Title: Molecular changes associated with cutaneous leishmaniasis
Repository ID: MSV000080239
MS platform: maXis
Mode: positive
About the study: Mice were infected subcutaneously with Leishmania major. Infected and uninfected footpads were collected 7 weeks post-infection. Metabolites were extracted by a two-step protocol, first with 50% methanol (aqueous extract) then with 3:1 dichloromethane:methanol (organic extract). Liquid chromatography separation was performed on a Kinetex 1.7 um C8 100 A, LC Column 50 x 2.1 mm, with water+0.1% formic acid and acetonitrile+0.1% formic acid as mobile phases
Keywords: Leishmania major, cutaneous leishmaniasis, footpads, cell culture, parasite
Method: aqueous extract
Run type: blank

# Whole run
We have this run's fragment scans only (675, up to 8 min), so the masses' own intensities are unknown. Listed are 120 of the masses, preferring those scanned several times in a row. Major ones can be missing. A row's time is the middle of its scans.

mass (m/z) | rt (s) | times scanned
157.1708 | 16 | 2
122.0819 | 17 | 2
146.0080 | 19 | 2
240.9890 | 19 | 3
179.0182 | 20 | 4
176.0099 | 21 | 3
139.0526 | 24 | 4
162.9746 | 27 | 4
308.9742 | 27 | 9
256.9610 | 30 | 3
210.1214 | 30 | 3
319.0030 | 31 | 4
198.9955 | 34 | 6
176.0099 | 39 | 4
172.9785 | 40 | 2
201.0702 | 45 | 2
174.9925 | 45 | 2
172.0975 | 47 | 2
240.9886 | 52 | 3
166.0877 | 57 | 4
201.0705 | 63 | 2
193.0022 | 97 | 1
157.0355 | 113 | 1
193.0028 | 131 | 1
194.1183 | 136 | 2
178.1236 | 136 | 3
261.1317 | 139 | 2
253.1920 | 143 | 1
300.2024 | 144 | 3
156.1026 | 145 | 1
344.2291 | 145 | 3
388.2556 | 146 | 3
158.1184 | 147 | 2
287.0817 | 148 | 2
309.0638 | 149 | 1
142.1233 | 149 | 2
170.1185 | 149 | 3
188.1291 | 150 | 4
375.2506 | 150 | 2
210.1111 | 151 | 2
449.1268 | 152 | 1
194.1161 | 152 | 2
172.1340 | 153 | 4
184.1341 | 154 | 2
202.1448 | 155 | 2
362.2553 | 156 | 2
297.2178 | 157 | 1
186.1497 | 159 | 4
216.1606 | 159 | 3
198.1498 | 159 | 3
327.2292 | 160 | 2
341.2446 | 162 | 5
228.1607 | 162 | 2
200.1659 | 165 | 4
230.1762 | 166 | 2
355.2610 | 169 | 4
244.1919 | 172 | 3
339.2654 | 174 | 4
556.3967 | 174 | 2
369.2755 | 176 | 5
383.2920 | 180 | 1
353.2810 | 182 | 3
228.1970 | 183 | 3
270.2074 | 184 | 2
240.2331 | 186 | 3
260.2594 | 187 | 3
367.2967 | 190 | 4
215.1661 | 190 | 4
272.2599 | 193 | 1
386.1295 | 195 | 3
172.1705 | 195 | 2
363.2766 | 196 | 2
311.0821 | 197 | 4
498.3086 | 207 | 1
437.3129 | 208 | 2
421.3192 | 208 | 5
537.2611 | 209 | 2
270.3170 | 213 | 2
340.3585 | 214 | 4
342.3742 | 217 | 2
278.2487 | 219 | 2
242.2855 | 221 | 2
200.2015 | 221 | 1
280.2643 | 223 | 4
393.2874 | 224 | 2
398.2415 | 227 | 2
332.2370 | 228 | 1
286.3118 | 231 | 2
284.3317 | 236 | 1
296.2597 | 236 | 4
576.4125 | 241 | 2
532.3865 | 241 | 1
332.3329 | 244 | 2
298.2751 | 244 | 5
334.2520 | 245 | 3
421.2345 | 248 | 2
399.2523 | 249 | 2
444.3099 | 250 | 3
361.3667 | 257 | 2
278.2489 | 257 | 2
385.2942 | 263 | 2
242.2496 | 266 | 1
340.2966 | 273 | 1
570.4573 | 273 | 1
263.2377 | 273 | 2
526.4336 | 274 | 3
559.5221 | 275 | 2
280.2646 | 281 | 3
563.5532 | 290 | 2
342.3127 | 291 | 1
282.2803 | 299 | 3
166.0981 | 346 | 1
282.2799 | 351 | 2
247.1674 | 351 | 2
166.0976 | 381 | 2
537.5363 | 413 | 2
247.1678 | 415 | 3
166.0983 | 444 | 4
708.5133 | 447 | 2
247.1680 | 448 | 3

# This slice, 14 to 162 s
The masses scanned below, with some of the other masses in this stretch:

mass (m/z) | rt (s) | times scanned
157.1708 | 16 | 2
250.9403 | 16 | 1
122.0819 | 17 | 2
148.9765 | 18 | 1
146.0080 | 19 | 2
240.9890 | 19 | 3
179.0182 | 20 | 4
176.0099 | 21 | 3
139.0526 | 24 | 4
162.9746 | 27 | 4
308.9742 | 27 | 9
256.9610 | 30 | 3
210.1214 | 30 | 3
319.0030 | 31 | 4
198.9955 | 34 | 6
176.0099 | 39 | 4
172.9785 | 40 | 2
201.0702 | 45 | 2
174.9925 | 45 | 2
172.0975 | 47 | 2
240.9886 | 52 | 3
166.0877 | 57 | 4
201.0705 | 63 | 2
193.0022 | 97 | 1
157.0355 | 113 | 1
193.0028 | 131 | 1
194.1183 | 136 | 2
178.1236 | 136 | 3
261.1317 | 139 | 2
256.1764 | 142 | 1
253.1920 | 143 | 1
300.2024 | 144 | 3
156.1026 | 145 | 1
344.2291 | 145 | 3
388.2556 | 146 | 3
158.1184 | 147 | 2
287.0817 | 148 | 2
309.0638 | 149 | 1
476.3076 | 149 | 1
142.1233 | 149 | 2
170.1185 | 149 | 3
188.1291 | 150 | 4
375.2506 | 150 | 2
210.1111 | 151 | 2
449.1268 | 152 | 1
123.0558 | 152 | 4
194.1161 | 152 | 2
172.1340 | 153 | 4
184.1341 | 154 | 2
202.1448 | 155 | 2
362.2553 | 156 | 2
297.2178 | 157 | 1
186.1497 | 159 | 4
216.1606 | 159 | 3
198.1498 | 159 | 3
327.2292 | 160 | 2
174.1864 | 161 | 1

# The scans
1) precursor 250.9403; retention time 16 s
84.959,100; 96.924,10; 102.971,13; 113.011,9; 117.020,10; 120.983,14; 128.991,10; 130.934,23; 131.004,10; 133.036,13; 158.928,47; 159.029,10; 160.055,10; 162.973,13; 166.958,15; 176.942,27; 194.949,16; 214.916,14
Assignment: Precursor loses C2H2O3 to 176.942.

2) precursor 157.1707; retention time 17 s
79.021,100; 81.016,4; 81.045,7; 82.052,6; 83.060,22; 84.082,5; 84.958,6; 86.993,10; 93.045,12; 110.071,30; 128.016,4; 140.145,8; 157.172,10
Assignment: Best ion formula, uncertain: C9H21N2+. A better scan would help confirm this. Much of the strong signal is not assigned to this ion.

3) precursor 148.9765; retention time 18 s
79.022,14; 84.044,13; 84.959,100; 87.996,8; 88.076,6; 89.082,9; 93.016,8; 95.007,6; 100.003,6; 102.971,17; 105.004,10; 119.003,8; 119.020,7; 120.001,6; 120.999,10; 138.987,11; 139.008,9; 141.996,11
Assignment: Precursor loses CH2O2 to 102.971, CH2O2 + H2O to 84.959. Small ions: 100.003 C3H2NO3+.

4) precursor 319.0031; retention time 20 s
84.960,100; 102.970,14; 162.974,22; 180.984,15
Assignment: Reads as inorganic or metal-containing ion. Estimated probability 0.80.

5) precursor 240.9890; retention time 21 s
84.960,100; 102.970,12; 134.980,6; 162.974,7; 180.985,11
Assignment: Reads as inorganic or metal-containing ion. A better scan would help confirm this. Estimated probability 0.71.

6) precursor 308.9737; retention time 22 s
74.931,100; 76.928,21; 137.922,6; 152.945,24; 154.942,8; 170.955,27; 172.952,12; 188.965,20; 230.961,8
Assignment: Reads as inorganic or metal-containing ion. Estimated probability 0.80.

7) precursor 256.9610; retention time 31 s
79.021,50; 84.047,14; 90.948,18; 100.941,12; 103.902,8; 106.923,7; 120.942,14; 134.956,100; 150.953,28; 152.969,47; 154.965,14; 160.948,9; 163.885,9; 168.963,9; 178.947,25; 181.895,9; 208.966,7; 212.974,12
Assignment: Reads as inorganic or metal-containing ion. A better scan would help confirm this. Estimated probability 0.78.

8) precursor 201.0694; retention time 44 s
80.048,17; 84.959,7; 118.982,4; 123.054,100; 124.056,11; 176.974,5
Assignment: Candidate ion formulas, none certain: C8H13N2O2S+, score 0.33.

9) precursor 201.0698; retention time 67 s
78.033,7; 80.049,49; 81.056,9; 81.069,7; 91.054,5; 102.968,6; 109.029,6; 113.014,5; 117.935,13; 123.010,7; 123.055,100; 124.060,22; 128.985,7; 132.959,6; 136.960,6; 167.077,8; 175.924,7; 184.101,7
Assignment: Best ion formula, uncertain: C8H13N2O2S+. Estimated probability 0.69.
Assigned peaks:
- 123.055: C6H7N2O+ (loss of C2H6OS)
- 109.029: C6H5O2+ (loss of C2H8N2S)
- 91.054: C7H7+ (loss of CH6N2O2S)
- 81.069: C6H9+ (loss of C2H4N2O2S)
- 80.049: C5H6N+ (loss of C3H7NO2S)
- 78.033: C5H4N+ (loss of C3H9NO2S)
Candidates for C8H9NO2S [M+NH4]+, with the chance of each:
- oxisuran, C[S+]([O-])CC(=O)c1ccccn1: 0.10
- not listed: 0.90

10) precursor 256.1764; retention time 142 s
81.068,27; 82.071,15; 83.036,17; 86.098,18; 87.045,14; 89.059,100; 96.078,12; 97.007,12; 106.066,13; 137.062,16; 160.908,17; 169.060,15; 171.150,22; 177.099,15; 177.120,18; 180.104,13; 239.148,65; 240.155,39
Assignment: Small ions: 86.098 C5H12N+. Possible markers: 86.098 (leucine or isoleucine immonium).

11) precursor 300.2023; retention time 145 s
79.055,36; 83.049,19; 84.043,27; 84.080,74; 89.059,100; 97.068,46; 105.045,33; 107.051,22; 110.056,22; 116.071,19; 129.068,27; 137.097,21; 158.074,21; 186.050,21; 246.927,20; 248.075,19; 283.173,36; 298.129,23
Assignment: Small ions: 116.071 C5H10NO2+, 89.059 C4H9O2+, 84.080 C5H10N+, 79.055 C6H7+. Possible markers: 89.059 (polyethylene glycol unit), 84.080 (lysine or pipecolate immonium).

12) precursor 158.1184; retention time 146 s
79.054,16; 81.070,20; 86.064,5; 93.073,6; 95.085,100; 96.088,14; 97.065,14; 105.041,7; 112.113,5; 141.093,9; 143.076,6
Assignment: The ion is C8H16NO2+. A better scan would help confirm this. Estimated probability 0.97.
Assigned peaks:
- 141.093: C8H13O2+ (loss of NH3)
- 112.113: C7H14N+ (loss of CH2O2)
- 97.065: C6H9O+ (loss of C2H7NO)
- 95.085: C7H11+ (loss of CH5NO2)
- 81.070: C6H9+ (loss of C2H7NO2)
- 79.054: C6H7+

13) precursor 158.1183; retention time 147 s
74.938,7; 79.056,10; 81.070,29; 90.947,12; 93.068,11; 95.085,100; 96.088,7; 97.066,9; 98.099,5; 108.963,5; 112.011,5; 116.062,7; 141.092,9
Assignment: The ion is C8H16NO2+. A better scan would help confirm this. Estimated probability 0.98.
Assigned peaks:
- 141.092: C8H13O2+ (loss of NH3)
- 97.066: C6H9O+ (loss of C2H7NO)
- 95.085: C7H11+ (loss of CH5NO2)
- 81.070: C6H9+ (loss of C2H7NO2)
- 79.056: C6H7+

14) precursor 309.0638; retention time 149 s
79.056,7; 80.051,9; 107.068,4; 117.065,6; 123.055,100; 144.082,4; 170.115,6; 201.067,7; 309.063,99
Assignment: Best ion formula, uncertain: C9H20NaO6P2+. Another ion of the same compound would help confirm this. Estimated probability 0.71.
Assigned peaks:
- 309.063: C9H20NaO6P2+ (precursor)
- 79.056: C6H7+

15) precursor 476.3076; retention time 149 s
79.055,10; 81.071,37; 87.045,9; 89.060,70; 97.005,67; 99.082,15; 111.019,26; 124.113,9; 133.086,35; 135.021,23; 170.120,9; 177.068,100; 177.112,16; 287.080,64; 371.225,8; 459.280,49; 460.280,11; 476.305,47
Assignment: Best ion formula, uncertain: C20H46NO11+.

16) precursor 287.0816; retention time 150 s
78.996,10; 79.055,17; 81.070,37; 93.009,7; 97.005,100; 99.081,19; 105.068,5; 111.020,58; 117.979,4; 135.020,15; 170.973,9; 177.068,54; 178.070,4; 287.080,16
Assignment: Likely formula C9H20O6P2 ([M+H]+, ion C9H21O6P2+). Estimated probability 0.72.
Assigned peaks:
- 287.080: C9H21O6P2+ (precursor)
- 177.068: C7H14O3P+ (loss of C2H7O3P)
- 135.020: C4H8O3P+ (loss of C5H13O3P)
- 111.020: C2H8O3P+ (loss of C7H13O3P)
- 99.081: C6H11O+ (loss of C3H10O5P2)
- 97.005: CH6O3P+ (loss of C8H15O3P)
- 81.070: C6H9+
- 79.055: C6H7+
Candidates for C9H20O6P2 [M+H]+, with the chance of each:
- CCC1(COP(C)(=O)OC)COP(C)(=O)OC1: 0.41
- COP1(=O)OC(C)(P(=O)(OC)OC)CC1(C)C: 0.03
- not listed: 0.56

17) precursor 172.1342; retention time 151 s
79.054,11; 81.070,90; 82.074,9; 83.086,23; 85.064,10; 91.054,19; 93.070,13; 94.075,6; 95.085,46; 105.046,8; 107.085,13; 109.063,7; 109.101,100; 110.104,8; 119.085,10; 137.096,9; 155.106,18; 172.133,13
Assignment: Likely formula C9H14O2 ([M+NH4]+, ion C9H18NO2+). A better scan would help confirm this. Estimated probability 0.89.
Assigned peaks:
- 172.133: C9H18NO2+ (precursor)
- 155.106: C9H15O2+ (loss of NH3)
- 137.096: C9H13O+ (loss of H2O + NH3)
- 119.085: C9H11+ (loss of 2 H2O + NH3)
- 109.101: C8H13+ (loss of CH5NO2)
- 109.063: C7H9O+
- 107.085: C8H11+
- 95.085: C7H11+ (loss of C2H7NO2)
- 93.070: C7H9+
- 91.054: C7H7+
- 85.064: C5H9O+ (loss of C4H9NO)
- 83.086: C6H11+ (loss of C3H7NO2)
- 81.070: C6H9+ (loss of C3H9NO2)
- 79.054: C6H7+

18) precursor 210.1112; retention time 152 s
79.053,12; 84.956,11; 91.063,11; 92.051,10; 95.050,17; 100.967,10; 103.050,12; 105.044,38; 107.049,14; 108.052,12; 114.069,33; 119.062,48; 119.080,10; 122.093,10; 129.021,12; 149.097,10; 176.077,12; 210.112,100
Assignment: The ion is C9H17NNaO3+. Another ion of the same compound would help confirm this.

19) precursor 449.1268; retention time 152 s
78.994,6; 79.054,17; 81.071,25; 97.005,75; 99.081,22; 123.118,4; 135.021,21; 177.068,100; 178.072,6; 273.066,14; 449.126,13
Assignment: [M+H]+ of C15H31O9P3; best candidate, uncertain: CCC1(COP(C)(=O)OCC2(CC)COP(C)(=O)OC2)COP(C)(=O)OC1. Estimated probability 0.63.
Assigned peaks:
- 449.126: C15H32O9P3+ (precursor)
- 273.066: C8H19O6P2+ (loss of C7H13O3P)
- 177.068: C7H14O3P+
- 123.118: C9H15+
- 99.081: C6H11O+
- 97.005: CH6O3P+
- 81.071: C6H9+
- 79.054: C6H7+
Candidates for C15H31O9P3 [M+H]+, with the chance of each:
- CCC1(COP(C)(=O)OCC2(CC)COP(C)(=O)OC2)COP(C)(=O)OC1: 0.63
- not listed: 0.37

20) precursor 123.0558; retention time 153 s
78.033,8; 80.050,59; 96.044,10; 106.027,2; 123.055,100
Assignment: [M+H]+ of C6H6N2O, probably Nicotinamide, NC(=O)c1cccnc1. Estimated probability 0.90.
Assigned peaks:
- 123.055: C6H7N2O+ (precursor)
- 96.044: C5H6NO+ (loss of HCN)
- 80.050: C5H6N+ (loss of HNCO)
- 78.033: C5H4N+ (loss of CH3NO)
Candidates for C6H6N2O [M+H]+, with the chance of each:
- Nicotinamide, NC(=O)c1cccnc1: 0.90
- not listed: 0.10

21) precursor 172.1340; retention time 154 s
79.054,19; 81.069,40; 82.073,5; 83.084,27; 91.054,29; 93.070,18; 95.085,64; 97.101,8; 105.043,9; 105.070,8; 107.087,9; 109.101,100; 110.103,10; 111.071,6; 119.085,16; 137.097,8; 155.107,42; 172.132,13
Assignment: The ion is C9H18NO2+. A better scan would help confirm this. Estimated probability 0.98.
Assigned peaks:
- 172.132: C9H18NO2+ (precursor)
- 155.107: C9H15O2+ (loss of NH3)
- 137.097: C9H13O+ (loss of H2O + NH3)
- 119.085: C9H11+ (loss of 2 H2O + NH3)
- 109.101: C8H13+ (loss of CH5NO2)
- 107.087: C8H11+
- 105.070: C8H9+
- 97.101: C7H13+ (loss of C2H5NO2)
- 95.085: C7H11+ (loss of C2H7NO2)
- 93.070: C7H9+
- 91.054: C7H7+
- 83.084: C6H11+ (loss of C3H7NO2)
- 81.069: C6H9+ (loss of C3H9NO2)
- 79.054: C6H7+

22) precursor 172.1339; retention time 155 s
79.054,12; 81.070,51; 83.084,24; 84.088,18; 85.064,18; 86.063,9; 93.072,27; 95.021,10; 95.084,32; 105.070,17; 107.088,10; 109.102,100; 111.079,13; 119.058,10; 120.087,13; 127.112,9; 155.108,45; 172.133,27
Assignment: Likely formula C9H14O2 ([M+NH4]+, ion C9H18NO2+). A better scan would help confirm this. Estimated probability 0.89.
Assigned peaks:
- 172.133: C9H18NO2+ (precursor)
- 155.108: C9H15O2+ (loss of NH3)
- 127.112: C8H15O+ (loss of CH3NO)
- 111.079: C7H11O+ (loss of C2H7NO)
- 109.102: C8H13+ (loss of CH5NO2)
- 105.070: C8H9+
- 95.084: C7H11+ (loss of C2H7NO2)
- 85.064: C5H9O+ (loss of C4H9NO)
- 83.084: C6H11+ (loss of C3H7NO2)
- 81.070: C6H9+ (loss of C3H9NO2)
- 79.054: C6H7+

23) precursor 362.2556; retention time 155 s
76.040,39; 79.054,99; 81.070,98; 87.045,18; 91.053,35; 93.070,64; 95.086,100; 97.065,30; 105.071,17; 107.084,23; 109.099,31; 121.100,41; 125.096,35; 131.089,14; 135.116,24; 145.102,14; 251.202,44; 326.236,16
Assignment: Likely formula C18H35NO6 ([M+H]+, ion C18H36NO6+). A better scan would help confirm this. Estimated probability 0.90.
Assigned peaks:
- 326.236: C18H32NO4+ (loss of 2 H2O)
- 251.202: C16H27O2+
- 145.102: C11H13+
- 135.116: C10H15+
- 125.096: C8H13O+
- 121.100: C9H13+
- 109.099: C8H13+
- 107.084: C8H11+
- 105.071: C8H9+
- 97.065: C6H9O+
- 95.086: C7H11+
- 93.070: C7H9+
- 91.053: C7H7+
- 87.045: C4H7O2+
- 81.070: C6H9+
- 79.054: C6H7+
- 76.040: C2H6NO2+
Candidates for C18H35NO6 [M+H]+, with the chance of each:
- O=C(O)CNC(=O)CCCCCCCC(O)C(O)CCCCCCO (in silico): 0.11
- not listed: 0.89

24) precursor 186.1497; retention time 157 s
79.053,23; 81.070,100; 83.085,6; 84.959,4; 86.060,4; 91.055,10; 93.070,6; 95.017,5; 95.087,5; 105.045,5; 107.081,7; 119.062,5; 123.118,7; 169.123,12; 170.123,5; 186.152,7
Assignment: The ion is C10H20NO2+. A better scan would help confirm this. Estimated probability 0.98.
Assigned peaks:
- 169.123: C10H17O2+ (loss of NH3)
- 123.118: C9H15+ (loss of CH5NO2)
- 95.087: C7H11+ (loss of C3H9NO2)
- 93.070: C7H9+
- 91.055: C7H7+
- 83.085: C6H11+ (loss of C4H9NO2)
- 81.070: C6H9+ (loss of C4H11NO2)
- 79.053: C6H7+
Candidates for C10H19NO2 [M+H]+, with the chance of each:
- Atagabalin, CC1CC(CN)(CC(=O)O)CC1C: 0.23
- not listed: 0.77

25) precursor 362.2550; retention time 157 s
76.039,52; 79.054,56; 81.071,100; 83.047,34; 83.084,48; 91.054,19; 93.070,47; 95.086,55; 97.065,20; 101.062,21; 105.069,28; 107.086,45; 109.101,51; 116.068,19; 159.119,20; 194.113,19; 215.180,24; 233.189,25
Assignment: Likely formula C18H35NO6 ([M+H]+, ion C18H36NO6+). A better scan would help confirm this. Estimated probability 0.88.
Assigned peaks:
- 233.189: C16H25O+
- 215.180: C16H23+
- 109.101: C8H13+
- 107.086: C8H11+
- 105.069: C8H9+
- 97.065: C6H9O+
- 95.086: C7H11+
- 93.070: C7H9+
- 91.054: C7H7+
- 83.084: C6H11+
- 81.071: C6H9+
- 79.054: C6H7+
- 76.039: C2H6NO2+
Candidates for C18H35NO6 [M+H]+, with the chance of each:
- O=C(O)CNC(=O)CCCCCCCC(O)C(O)CCCCCCO (in silico): 0.10
- not listed: 0.90

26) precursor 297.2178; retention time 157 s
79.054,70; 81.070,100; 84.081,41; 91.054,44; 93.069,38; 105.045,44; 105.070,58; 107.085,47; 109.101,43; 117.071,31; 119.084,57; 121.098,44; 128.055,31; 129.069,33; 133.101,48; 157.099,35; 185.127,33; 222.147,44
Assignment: Small ions: 84.081 C5H10N+. Possible markers: 84.081 (lysine or pipecolate immonium). Candidate ion formulas, none certain: C16H29N2O3+, score 0.43.

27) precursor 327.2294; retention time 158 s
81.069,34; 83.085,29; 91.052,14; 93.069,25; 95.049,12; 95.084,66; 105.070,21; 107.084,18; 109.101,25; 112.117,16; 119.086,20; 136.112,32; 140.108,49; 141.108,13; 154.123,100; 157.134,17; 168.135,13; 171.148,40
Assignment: Best ion formula, uncertain: C17H31N2O4+. Estimated probability 0.77.
Assigned peaks:
- 171.148: C9H19N2O+ (loss of C8H12O3)
- 157.134: C8H17N2O+ (loss of C9H14O3)
- 154.123: C9H16NO+ (loss of C8H15NO3)
- 140.108: C8H14NO+ (loss of C9H17NO3)
- 136.112: C9H14N+ (loss of C8H17NO4)
- 119.086: C9H11+
- 109.101: C8H13+
- 107.084: C8H11+
- 105.070: C8H9+
- 95.084: C7H11+
- 95.049: C6H7O+
- 93.069: C7H9+
- 91.052: C2H7N2O2+
- 83.085: C6H11+
- 81.069: C6H9+

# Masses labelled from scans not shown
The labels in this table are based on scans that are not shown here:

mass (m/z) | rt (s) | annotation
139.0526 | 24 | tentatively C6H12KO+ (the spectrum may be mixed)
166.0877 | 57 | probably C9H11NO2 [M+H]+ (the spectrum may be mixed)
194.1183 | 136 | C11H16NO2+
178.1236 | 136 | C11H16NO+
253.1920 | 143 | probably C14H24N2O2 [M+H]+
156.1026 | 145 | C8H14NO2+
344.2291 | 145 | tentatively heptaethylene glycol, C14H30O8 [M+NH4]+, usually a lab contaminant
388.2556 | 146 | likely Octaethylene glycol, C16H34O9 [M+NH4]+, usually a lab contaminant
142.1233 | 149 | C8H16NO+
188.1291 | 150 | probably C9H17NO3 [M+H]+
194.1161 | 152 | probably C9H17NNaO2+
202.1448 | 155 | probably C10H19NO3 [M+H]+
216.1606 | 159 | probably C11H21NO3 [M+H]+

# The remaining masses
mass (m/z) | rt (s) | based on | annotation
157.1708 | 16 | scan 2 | tentatively C9H21N2+ (the spectrum may be mixed)
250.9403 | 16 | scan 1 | unknown
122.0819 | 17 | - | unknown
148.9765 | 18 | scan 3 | unknown
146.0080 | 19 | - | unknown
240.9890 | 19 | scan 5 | probably an inorganic or metal-containing ion
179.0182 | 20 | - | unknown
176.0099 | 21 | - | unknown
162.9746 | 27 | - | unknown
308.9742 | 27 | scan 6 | probably an inorganic or metal-containing ion
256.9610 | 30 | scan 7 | probably an inorganic or metal-containing ion
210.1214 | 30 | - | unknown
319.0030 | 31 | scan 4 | probably an inorganic or metal-containing ion
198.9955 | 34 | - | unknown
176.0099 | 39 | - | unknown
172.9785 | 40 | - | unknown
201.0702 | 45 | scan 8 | unknown
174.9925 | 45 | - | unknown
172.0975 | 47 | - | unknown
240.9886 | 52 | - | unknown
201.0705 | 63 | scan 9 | tentatively C8H13N2O2S+
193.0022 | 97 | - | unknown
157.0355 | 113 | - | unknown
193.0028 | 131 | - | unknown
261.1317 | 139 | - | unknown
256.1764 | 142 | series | likely a PEG-type polymer or detergent, in a series with steps of C2H4O
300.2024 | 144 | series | likely a PEG-type polymer or detergent, in a series with steps of C2H4O
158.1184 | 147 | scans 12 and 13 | probably C8H16NO2+
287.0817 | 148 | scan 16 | probably C9H20O6P2 [M+H]+
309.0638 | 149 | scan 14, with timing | probably [M+Na]+ of the molecule that gives 287.0817 (C9H20O6P2)
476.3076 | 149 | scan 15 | tentatively C20H46NO11+, in a PEG-type series, so probably a contaminant
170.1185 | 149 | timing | probably [M+H-H2O]+ of the molecule that gives 188.1291 (C9H17NO3)
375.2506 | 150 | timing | probably [2M+H]+ of the molecule that gives 188.1291 (C9H17NO3)
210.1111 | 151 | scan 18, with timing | probably [M+Na]+ of the molecule that gives 188.1291 (C9H17NO3)
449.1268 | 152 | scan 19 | tentatively CCC1(COP(C)(=O)OCC2(CC)COP(C)(=O)OC2)COP(C)(=O)OC1, C15H31O9P3 [M+H]+, usually a lab contaminant
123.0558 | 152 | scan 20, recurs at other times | likely Nicotinamide, C6H6N2O [M+H]+ (perhaps background, or a peak's tail)
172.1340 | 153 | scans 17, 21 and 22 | probably C9H14O2 [M+NH4]+
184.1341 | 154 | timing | probably [M+H-H2O]+ of the molecule that gives 202.1448 (C10H19NO3)
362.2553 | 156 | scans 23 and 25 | probably C18H35NO6 [M+H]+
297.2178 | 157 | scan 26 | unknown
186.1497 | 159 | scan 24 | probably C10H20NO2+
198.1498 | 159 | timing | probably [M+H-H2O]+ of the molecule that gives 216.1606 (C11H21NO3)
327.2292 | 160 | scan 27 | tentatively C17H31N2O4+
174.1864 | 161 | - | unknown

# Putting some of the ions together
- At 148 s, 2 masses probably come from one molecule, C9H20O6P2: 287.0817 [M+H]+ and 309.0638 [M+Na]+.
- At 150 s, 4 masses probably come from one molecule, C9H17NO3: 188.1291 [M+H]+, 210.1111 [M+Na]+, 170.1185 [M+H-H2O]+ and 375.2506 [2M+H]+.
- At 155 s, 2 masses probably come from one molecule, C10H19NO3: 202.1448 [M+H]+ and 184.1341 [M+H-H2O]+.
- At 159 s, 2 masses probably come from one molecule, C11H21NO3: 216.1606 [M+H]+ and 198.1498 [M+H-H2O]+.